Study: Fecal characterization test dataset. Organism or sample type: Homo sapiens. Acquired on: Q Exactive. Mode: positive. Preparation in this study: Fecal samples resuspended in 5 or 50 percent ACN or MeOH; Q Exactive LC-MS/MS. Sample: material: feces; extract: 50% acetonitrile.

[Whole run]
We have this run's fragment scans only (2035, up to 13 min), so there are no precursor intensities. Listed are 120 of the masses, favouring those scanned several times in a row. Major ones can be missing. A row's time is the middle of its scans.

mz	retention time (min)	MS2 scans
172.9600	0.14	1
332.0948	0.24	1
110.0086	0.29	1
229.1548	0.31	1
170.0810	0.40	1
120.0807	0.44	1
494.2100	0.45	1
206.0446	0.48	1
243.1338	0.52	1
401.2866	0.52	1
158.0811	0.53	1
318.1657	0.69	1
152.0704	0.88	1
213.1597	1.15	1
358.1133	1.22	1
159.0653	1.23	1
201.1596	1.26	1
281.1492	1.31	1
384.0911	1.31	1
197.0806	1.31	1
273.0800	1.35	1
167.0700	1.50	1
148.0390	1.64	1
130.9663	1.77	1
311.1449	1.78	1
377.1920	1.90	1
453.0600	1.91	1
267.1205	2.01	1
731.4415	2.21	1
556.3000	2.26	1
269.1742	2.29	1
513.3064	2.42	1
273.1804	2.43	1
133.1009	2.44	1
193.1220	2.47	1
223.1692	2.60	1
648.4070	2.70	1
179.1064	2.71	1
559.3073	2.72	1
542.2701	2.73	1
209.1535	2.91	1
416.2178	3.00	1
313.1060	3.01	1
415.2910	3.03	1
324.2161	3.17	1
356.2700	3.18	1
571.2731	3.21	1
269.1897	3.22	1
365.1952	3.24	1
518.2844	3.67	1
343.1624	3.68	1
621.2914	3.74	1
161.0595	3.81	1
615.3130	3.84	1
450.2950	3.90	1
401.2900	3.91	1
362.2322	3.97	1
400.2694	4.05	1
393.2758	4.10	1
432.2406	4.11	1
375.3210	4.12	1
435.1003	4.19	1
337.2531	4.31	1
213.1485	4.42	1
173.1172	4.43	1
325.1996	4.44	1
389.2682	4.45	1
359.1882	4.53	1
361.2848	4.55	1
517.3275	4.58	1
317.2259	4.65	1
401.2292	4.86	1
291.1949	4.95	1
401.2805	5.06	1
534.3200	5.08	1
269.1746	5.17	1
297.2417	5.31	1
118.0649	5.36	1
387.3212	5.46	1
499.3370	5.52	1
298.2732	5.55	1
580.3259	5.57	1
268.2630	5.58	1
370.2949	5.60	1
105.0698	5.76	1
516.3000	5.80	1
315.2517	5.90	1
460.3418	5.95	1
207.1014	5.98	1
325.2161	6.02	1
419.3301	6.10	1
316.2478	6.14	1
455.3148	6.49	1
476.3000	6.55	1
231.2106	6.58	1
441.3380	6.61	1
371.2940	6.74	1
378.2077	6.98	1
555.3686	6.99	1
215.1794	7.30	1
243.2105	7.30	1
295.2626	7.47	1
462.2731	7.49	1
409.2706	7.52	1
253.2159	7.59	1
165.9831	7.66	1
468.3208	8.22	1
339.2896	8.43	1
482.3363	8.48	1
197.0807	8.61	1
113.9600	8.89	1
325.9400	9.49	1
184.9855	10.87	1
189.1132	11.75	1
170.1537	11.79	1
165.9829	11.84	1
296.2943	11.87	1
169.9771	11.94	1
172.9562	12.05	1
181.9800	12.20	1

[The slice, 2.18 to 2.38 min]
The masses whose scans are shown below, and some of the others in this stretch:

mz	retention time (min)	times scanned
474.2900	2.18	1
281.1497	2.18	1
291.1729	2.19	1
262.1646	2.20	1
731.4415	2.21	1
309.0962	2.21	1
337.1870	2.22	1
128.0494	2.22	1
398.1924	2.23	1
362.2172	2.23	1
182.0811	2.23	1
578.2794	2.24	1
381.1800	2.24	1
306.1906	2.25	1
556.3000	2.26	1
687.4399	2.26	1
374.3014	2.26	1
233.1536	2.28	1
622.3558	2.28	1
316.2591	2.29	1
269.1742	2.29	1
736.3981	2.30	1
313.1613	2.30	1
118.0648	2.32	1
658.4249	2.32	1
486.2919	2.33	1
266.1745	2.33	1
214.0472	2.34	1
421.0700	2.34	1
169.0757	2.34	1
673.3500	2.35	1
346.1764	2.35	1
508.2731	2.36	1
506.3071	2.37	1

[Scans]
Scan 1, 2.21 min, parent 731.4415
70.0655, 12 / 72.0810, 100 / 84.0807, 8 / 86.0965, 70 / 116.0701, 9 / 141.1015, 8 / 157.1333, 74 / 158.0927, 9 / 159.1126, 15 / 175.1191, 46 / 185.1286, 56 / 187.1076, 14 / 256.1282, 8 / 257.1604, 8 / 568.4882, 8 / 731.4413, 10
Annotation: Ion formula probably C31H59N10O10+.
Fragment ions: m/z 731.4413 precursor; m/z 257.1604 C11H21N4O3+; m/z 187.1076 C8H15N2O3+; m/z 185.1286 C9H17N2O2+; m/z 175.1191 C6H15N4O2+; m/z 159.1126 C7H15N2O2+; m/z 158.0927 C6H12N3O2+; m/z 157.1333 C8H17N2O+; m/z 141.1015 C7H13N2O+; m/z 116.0701 C5H10NO2+; m/z 86.0965 C5H12N+; m/z 84.0807 C5H10N+; m/z 72.0810 C4H10N+; m/z 70.0655 C4H8N+

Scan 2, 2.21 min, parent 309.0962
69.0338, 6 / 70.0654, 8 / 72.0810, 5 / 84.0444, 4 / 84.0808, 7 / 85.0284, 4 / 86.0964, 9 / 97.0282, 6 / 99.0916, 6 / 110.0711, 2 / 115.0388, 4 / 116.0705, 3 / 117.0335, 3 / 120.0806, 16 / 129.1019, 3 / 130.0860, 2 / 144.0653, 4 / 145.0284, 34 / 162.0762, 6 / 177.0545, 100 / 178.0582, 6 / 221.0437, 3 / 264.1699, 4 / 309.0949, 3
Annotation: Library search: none. Formula: undetermined. Precursor loses C5H8O4 to 177.0545. Fragments with one fitting formula: 162.0762 C6H12NO4+, 120.0806 C8H10N+, 99.0916 C5H11N2+, 97.0282 C5H5O2+, 86.0964 C5H12N+, 84.0808 C5H10N+, 72.0810 C4H10N+, 70.0654 C4H8N+, 69.0338 C4H5O+. Commonly read as 120.0806 (phenylalanine immonium), though other structures fit.

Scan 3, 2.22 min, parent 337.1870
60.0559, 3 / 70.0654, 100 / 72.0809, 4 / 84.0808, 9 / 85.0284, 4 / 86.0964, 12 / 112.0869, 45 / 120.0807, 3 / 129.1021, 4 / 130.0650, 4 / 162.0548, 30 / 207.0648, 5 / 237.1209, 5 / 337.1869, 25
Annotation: Ion formula probably C16H25N4O4+. Another ion of the same compound would help confirm this.
Fragment ions: m/z 337.1869 precursor; m/z 207.0648 C11H11O4+; m/z 162.0548 C9H8NO2+; m/z 112.0869 C5H10N3+; m/z 86.0964 C5H12N+; m/z 85.0284 C4H5O2+; m/z 84.0808 C5H10N+; m/z 72.0809 C4H10N+; m/z 70.0654 C4H8N+

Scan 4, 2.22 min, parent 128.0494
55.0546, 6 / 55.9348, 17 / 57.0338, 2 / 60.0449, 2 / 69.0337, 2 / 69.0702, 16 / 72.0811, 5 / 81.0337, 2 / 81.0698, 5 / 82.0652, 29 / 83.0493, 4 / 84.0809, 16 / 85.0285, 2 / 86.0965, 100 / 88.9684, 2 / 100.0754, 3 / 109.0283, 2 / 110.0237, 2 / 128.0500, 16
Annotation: Ion formula probably C9H6N+. Another ion of the same compound would help confirm this. Much of the strong signal is not assigned to this ion.

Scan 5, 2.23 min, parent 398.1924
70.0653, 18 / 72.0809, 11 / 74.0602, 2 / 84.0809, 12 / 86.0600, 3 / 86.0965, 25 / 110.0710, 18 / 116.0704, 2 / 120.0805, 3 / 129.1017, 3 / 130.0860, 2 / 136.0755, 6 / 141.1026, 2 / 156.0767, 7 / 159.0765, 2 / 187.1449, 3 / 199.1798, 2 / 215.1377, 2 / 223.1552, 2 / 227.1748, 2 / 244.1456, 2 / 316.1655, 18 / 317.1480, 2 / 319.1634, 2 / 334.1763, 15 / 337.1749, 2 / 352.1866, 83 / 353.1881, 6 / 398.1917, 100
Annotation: Ion formula probably C18H28N3O7+. A better scan would help confirm this.
Fragment ions: m/z 398.1917 precursor; m/z 352.1866 C17H26N3O5+ (CH2O2 lost); m/z 334.1763 C17H24N3O4+ (CH2O2 + H2O lost); m/z 316.1655 C17H22N3O3+; m/z 156.0767 C6H10N3O2+; m/z 136.0755 C8H10NO+; m/z 110.0710 C5H8N3+; m/z 86.0965 C5H12N+; m/z 84.0809 C5H10N+; m/z 72.0809 C4H10N+; m/z 70.0653 C4H8N+

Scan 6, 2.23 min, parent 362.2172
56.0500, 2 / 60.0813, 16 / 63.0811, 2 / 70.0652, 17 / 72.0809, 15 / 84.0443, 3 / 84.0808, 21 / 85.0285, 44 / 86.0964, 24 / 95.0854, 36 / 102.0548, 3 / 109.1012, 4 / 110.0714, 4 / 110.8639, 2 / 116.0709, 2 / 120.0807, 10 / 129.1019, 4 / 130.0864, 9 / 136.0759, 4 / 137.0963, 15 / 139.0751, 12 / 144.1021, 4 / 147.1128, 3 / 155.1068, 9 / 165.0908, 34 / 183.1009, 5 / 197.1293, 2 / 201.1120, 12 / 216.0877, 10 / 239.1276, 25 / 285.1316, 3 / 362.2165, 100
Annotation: Likely the lipid CAR 10:1;O3 (C17H31NO7, [M+H]+).
Fragment ions: m/z 362.2165 precursor; m/z 201.1120 C10H17O4+; m/z 183.1009 C10H15O3+; m/z 165.0908 C10H13O2+; m/z 155.1068 C9H15O2+; m/z 144.1021 C7H14NO2+; m/z 139.0751 C8H11O2+; m/z 137.0963 C9H13O+; m/z 136.0759 C8H10NO+; m/z 130.0864 C6H12NO2+; m/z 120.0807 C8H10N+; m/z 116.0709 C5H10NO2+; m/z 109.1012 C8H13+; m/z 102.0548 C4H8NO2+; m/z 95.0854 C7H11+; m/z 86.0964 C5H12N+; m/z 85.0285 C4H5O2+; m/z 84.0808 C5H10N+; m/z 84.0443 C4H6NO+; m/z 72.0809 C4H10N+; m/z 70.0652 C4H8N+; m/z 60.0813 C3H10N+; m/z 56.0500 C3H6N+

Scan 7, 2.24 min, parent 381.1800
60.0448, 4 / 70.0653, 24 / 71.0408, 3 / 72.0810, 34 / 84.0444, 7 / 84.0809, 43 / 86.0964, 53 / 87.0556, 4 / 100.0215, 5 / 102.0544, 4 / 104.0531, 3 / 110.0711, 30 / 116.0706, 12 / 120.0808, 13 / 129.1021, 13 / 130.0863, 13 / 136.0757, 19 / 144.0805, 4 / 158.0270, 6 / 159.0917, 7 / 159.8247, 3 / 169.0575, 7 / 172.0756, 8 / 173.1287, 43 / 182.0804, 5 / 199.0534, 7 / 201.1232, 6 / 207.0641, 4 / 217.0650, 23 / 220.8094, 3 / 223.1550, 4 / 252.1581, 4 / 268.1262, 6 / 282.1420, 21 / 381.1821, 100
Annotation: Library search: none. Tentative formulas, best first: C22H25N2O4+ 0.43. Fragments with one fitting formula: 173.1287 C8H17N2O2+, 159.0917 C10H11N2+, 144.0805 C10H10N+, 136.0757 C8H10NO+, 130.0863 C6H12NO2+, 129.1021 C6H13N2O+, 120.0808 C8H10N+, 116.0706 C5H10NO2+, 110.0711 C5H8N3+, 102.0544 C4H8NO2+, 87.0556 C3H7N2O+, 86.0964 C5H12N+, 84.0809 C5H10N+, 84.0444 C4H6NO+, 72.0810 C4H10N+, 70.0653 C4H8N+, 60.0448 C2H6NO+. Commonly read as 136.0757 (tyrosine immonium), 120.0808 (phenylalanine immonium), 110.0711 (histidine immonium), though other structures fit.

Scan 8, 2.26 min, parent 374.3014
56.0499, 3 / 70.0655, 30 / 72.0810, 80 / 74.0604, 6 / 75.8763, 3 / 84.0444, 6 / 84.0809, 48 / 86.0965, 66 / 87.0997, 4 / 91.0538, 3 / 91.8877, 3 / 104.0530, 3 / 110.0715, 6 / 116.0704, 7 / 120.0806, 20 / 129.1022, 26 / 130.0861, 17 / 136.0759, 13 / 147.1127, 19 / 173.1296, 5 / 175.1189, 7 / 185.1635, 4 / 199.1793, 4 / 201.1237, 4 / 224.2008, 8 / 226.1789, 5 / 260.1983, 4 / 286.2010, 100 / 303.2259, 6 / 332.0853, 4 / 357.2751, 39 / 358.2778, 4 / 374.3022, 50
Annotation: C19H40N3O4+; most likely C19H39N3O4 as [M+H]+. No structure assigned.
Ranked candidates for C19H39N3O4 [M+H]+: NCCCCNCCCNC(=O)CCCCCCCC(=O)OCCCO (in silico) (0.09); NCCCCNCCCNC(=O)CC(O)CCCCCCCCC(=O)O (in silico) (0.04); none of these (0.87)
Fragment ions: m/z 374.3022 precursor; m/z 357.2751 C19H37N2O4+ (NH3 lost); m/z 286.2010 C15H28NO4+ (C4H12N2 lost); m/z 224.2008 C14H26NO+; m/z 201.1237 C9H17N2O3+; m/z 147.1127 C6H15N2O2+; m/z 136.0759 C8H10NO+; m/z 130.0861 C6H12NO2+; m/z 129.1022 C6H13N2O+; m/z 120.0806 C8H10N+; m/z 116.0704 C5H10NO2+; m/z 110.0715 C5H8N3+; m/z 86.0965 C5H12N+; m/z 84.0809 C5H10N+; m/z 84.0444 C4H6NO+; m/z 74.0604 C3H8NO+; m/z 72.0810 C4H10N+; m/z 70.0655 C4H8N+

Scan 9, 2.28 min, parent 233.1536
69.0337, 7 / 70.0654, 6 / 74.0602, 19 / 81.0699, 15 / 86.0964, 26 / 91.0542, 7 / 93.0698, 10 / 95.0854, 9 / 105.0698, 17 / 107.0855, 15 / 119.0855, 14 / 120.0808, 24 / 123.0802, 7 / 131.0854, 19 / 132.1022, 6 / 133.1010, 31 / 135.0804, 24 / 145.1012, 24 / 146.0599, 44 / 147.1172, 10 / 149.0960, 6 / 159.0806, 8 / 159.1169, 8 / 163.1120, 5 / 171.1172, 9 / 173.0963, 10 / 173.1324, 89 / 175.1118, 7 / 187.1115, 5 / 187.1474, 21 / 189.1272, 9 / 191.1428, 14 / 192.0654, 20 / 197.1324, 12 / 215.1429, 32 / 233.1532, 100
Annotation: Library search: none. Formula: undetermined. Precursor loses H2O to 215.1429, C2H2O to 191.1428, CH2O2 to 187.1474, C2H4O2 to 173.1324. Fragments with one fitting formula: 173.1324 C13H17+, 171.1172 C13H15+, 163.1120 C11H15O+, 159.1169 C12H15+, 149.0960 C10H13O+, 147.1172 C11H15+, 145.1012 C11H13+, 135.0804 C9H11O+, 133.1010 C10H13+, 131.0854 C10H11+, 123.0802 C8H11O+, 119.0855 C9H11+, 107.0855 C8H11+, 105.0698 C8H9+, 95.0854 C7H11+, 93.0698 C7H9+, 91.0542 C7H7+, 86.0964 C5H12N+, 81.0699 C6H9+, 70.0654 C4H8N+, 69.0337 C4H5O+. Commonly read as 86.0964 (leucine or isoleucine immonium), though other structures fit.

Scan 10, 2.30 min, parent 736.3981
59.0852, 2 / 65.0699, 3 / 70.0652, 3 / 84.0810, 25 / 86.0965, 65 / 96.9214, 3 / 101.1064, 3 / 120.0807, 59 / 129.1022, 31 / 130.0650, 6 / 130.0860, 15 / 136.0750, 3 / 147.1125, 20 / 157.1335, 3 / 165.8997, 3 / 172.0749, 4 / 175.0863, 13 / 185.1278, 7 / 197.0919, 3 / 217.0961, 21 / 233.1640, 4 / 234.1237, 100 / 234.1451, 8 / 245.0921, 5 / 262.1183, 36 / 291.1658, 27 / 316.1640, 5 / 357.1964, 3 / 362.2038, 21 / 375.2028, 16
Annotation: Ion formula probably C33H54N9O10+. Class: Polypeptides.
Fragment ions: m/z 291.1658 C11H23N4O5+; m/z 262.1183 C13H16N3O3+; m/z 245.0921 C13H13N2O3+; m/z 234.1451 C9H20N3O4+; m/z 234.1237 C12H16N3O2+; m/z 217.0961 C10H11N5O+•; m/z 185.1278 C9H17N2O2+; m/z 175.0863 C10H11N2O+; m/z 147.1125 C6H15N2O2+; m/z 130.0860 C6H12NO2+; m/z 130.0650 C9H8N+; m/z 129.1022 C6H13N2O+; m/z 120.0807 C8H10N+; m/z 86.0965 C5H12N+; m/z 84.0810 C5H10N+

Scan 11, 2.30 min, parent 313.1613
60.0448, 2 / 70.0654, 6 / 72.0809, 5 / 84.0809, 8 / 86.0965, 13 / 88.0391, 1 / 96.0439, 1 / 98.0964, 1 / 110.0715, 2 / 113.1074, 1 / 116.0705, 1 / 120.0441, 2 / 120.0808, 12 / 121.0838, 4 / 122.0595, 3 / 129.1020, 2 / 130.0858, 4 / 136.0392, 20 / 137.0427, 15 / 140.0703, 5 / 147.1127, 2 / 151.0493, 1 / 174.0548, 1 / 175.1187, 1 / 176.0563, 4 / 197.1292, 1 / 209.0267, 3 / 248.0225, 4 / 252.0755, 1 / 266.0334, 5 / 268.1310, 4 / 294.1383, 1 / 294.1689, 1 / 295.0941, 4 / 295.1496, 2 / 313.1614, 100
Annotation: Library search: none. Formula: undetermined. Fragments with one fitting formula: 147.1127 C6H15N2O2+, 140.0703 C7H10NO2+, 129.1020 C6H13N2O+, 116.0705 C5H10NO2+, 113.1074 C6H13N2+, 110.0715 C5H8N3+, 98.0964 C6H12N+, 86.0965 C5H12N+, 84.0809 C5H10N+, 72.0809 C4H10N+, 70.0654 C4H8N+, 60.0448 C2H6NO+. Commonly read as 86.0965 (leucine or isoleucine immonium), 84.0809 (lysine or pipecolate immonium), 70.0654 (proline immonium), though other structures fit.

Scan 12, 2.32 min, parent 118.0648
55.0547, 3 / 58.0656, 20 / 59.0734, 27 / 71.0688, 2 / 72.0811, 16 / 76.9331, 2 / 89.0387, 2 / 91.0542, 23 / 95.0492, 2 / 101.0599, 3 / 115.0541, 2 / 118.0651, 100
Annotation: Composition C8H8N+; not identified further.

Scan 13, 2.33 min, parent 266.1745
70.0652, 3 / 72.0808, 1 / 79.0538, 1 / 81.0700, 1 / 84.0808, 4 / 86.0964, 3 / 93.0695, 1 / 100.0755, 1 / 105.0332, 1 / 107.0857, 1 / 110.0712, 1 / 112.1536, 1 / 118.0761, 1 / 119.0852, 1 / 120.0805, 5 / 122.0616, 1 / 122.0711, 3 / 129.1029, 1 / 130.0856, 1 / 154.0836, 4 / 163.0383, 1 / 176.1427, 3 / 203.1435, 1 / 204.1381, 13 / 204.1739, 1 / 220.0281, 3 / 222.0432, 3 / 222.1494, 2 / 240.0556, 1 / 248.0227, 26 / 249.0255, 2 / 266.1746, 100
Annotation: Ion formula probably C15H24NO3+. The call may need more than this one scan.

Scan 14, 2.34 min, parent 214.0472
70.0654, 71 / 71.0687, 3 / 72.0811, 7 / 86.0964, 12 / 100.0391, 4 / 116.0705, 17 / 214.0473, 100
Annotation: Ion formula probably C10H9NNaO3+. The call may need more than this one scan.

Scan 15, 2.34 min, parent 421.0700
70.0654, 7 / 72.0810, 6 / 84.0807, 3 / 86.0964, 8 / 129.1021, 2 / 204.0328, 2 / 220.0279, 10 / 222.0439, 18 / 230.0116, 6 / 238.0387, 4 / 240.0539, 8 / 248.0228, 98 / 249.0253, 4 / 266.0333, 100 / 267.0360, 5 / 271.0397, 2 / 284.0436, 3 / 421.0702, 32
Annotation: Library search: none. Tentative formulas, best first: C18H17N2O8S+ 0.39. Fragments with one fitting formula: 86.0964 C5H12N+, 72.0810 C4H10N+, 70.0654 C4H8N+.

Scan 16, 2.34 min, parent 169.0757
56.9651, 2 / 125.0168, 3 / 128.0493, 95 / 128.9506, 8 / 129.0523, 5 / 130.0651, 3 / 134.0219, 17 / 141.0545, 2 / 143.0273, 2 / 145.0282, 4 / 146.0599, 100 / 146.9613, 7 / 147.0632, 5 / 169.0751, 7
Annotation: Reads as calcium adduct ion (CaC5H13N4+).

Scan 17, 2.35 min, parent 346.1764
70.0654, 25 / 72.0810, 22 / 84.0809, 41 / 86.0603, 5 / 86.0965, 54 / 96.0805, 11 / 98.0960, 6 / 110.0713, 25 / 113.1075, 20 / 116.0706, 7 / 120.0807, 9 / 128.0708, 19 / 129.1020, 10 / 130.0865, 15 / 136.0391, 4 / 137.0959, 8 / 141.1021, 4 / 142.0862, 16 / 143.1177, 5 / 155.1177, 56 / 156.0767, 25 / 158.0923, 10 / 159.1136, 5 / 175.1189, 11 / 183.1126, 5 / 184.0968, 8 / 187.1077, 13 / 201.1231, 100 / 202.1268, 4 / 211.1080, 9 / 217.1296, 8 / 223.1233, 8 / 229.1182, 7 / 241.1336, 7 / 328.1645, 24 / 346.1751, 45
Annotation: Ion formula probably C18H24N3O4+.
Ranked candidates for C18H23N3O4 [M+H]+: CC(=O)NC(CCCCNCC(=O)c1c[nH]c2ccccc12)C(=O)O (in silico) (0.16); none of these (0.84)
Fragment ions: m/z 346.1751 precursor; m/z 328.1645 C18H22N3O3+ (H2O lost); m/z 241.1336 C15H17N2O+; m/z 229.1182 C10H17N2O4+; m/z 223.1233 C15H15N2+; m/z 211.1080 C10H15N2O3+; m/z 201.1231 C9H17N2O3+; m/z 187.1077 C8H15N2O3+; m/z 184.0968 C9H14NO3+; m/z 183.1126 C9H15N2O2+; m/z 159.1136 C7H15N2O2+; m/z 158.0923 C6H12N3O2+; m/z 156.0767 C6H10N3O2+; m/z 155.1177 C8H15N2O+; m/z 143.1177 C7H15N2O+; m/z 142.0862 C7H12NO2+; m/z 141.1021 C7H13N2O+; m/z 137.0959 C9H13O+; m/z 136.0391 C7H6NO2+; m/z 130.0865 C6H12NO2+; m/z 129.1020 C6H13N2O+; m/z 128.0708 C6H10NO2+; m/z 120.0807 C8H10N+; m/z 116.0706 C5H10NO2+; m/z 113.1075 C6H13N2+; m/z 110.0713 C5H8N3+; m/z 98.0960 C6H12N+; m/z 96.0805 C6H10N+; m/z 86.0965 C5H12N+; m/z 86.0603 C4H8NO+; m/z 84.0809 C5H10N+; m/z 72.0810 C4H10N+; m/z 70.0654 C4H8N+

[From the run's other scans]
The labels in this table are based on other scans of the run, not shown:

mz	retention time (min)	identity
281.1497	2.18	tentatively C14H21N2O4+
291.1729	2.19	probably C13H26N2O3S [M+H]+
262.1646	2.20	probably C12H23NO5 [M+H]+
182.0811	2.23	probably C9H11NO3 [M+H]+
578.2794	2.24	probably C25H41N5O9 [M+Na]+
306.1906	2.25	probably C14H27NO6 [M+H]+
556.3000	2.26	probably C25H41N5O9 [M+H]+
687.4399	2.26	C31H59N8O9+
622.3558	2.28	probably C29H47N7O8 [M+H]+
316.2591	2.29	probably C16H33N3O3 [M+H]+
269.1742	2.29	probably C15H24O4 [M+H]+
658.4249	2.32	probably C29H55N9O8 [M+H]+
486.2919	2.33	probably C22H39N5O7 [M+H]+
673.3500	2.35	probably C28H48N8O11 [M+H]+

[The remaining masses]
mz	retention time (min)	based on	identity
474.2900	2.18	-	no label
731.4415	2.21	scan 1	tentatively C31H59N10O10+
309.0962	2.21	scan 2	no label
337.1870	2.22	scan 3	tentatively C16H25N4O4+
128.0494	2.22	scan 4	tentatively C9H6N+ (the spectrum may be mixed)
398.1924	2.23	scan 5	tentatively C18H28N3O7+
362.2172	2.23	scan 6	likely CAR 10:1;O3, C17H31NO7 [M+H]+
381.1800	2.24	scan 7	no label
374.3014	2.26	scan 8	probably C19H39N3O4 [M+H]+
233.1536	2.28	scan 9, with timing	probably [M+H-2H2O]+ of the molecule that gives 269.1742 (C15H24O4)
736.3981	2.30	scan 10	tentatively C33H54N9O10+
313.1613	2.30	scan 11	no label
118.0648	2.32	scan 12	probably C8H8N+
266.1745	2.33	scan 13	tentatively C15H24NO3+
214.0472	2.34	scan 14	tentatively C10H9NNaO3+
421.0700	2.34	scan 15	no label
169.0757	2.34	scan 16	probably a calcium adduct ion
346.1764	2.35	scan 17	tentatively C18H24N3O4+
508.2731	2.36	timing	probably [M+Na]+ of the molecule that gives 486.2919 (C22H39N5O7)
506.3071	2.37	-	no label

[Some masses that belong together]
- At 2.29 min, 2 masses probably come from one molecule, C15H24O4: 269.1742 [M+H]+ and 233.1536 [M+H-2H2O]+.
- At 2.33 min, 2 masses probably come from one molecule, C22H39N5O7: 486.2919 [M+H]+ and 508.2731 [M+Na]+.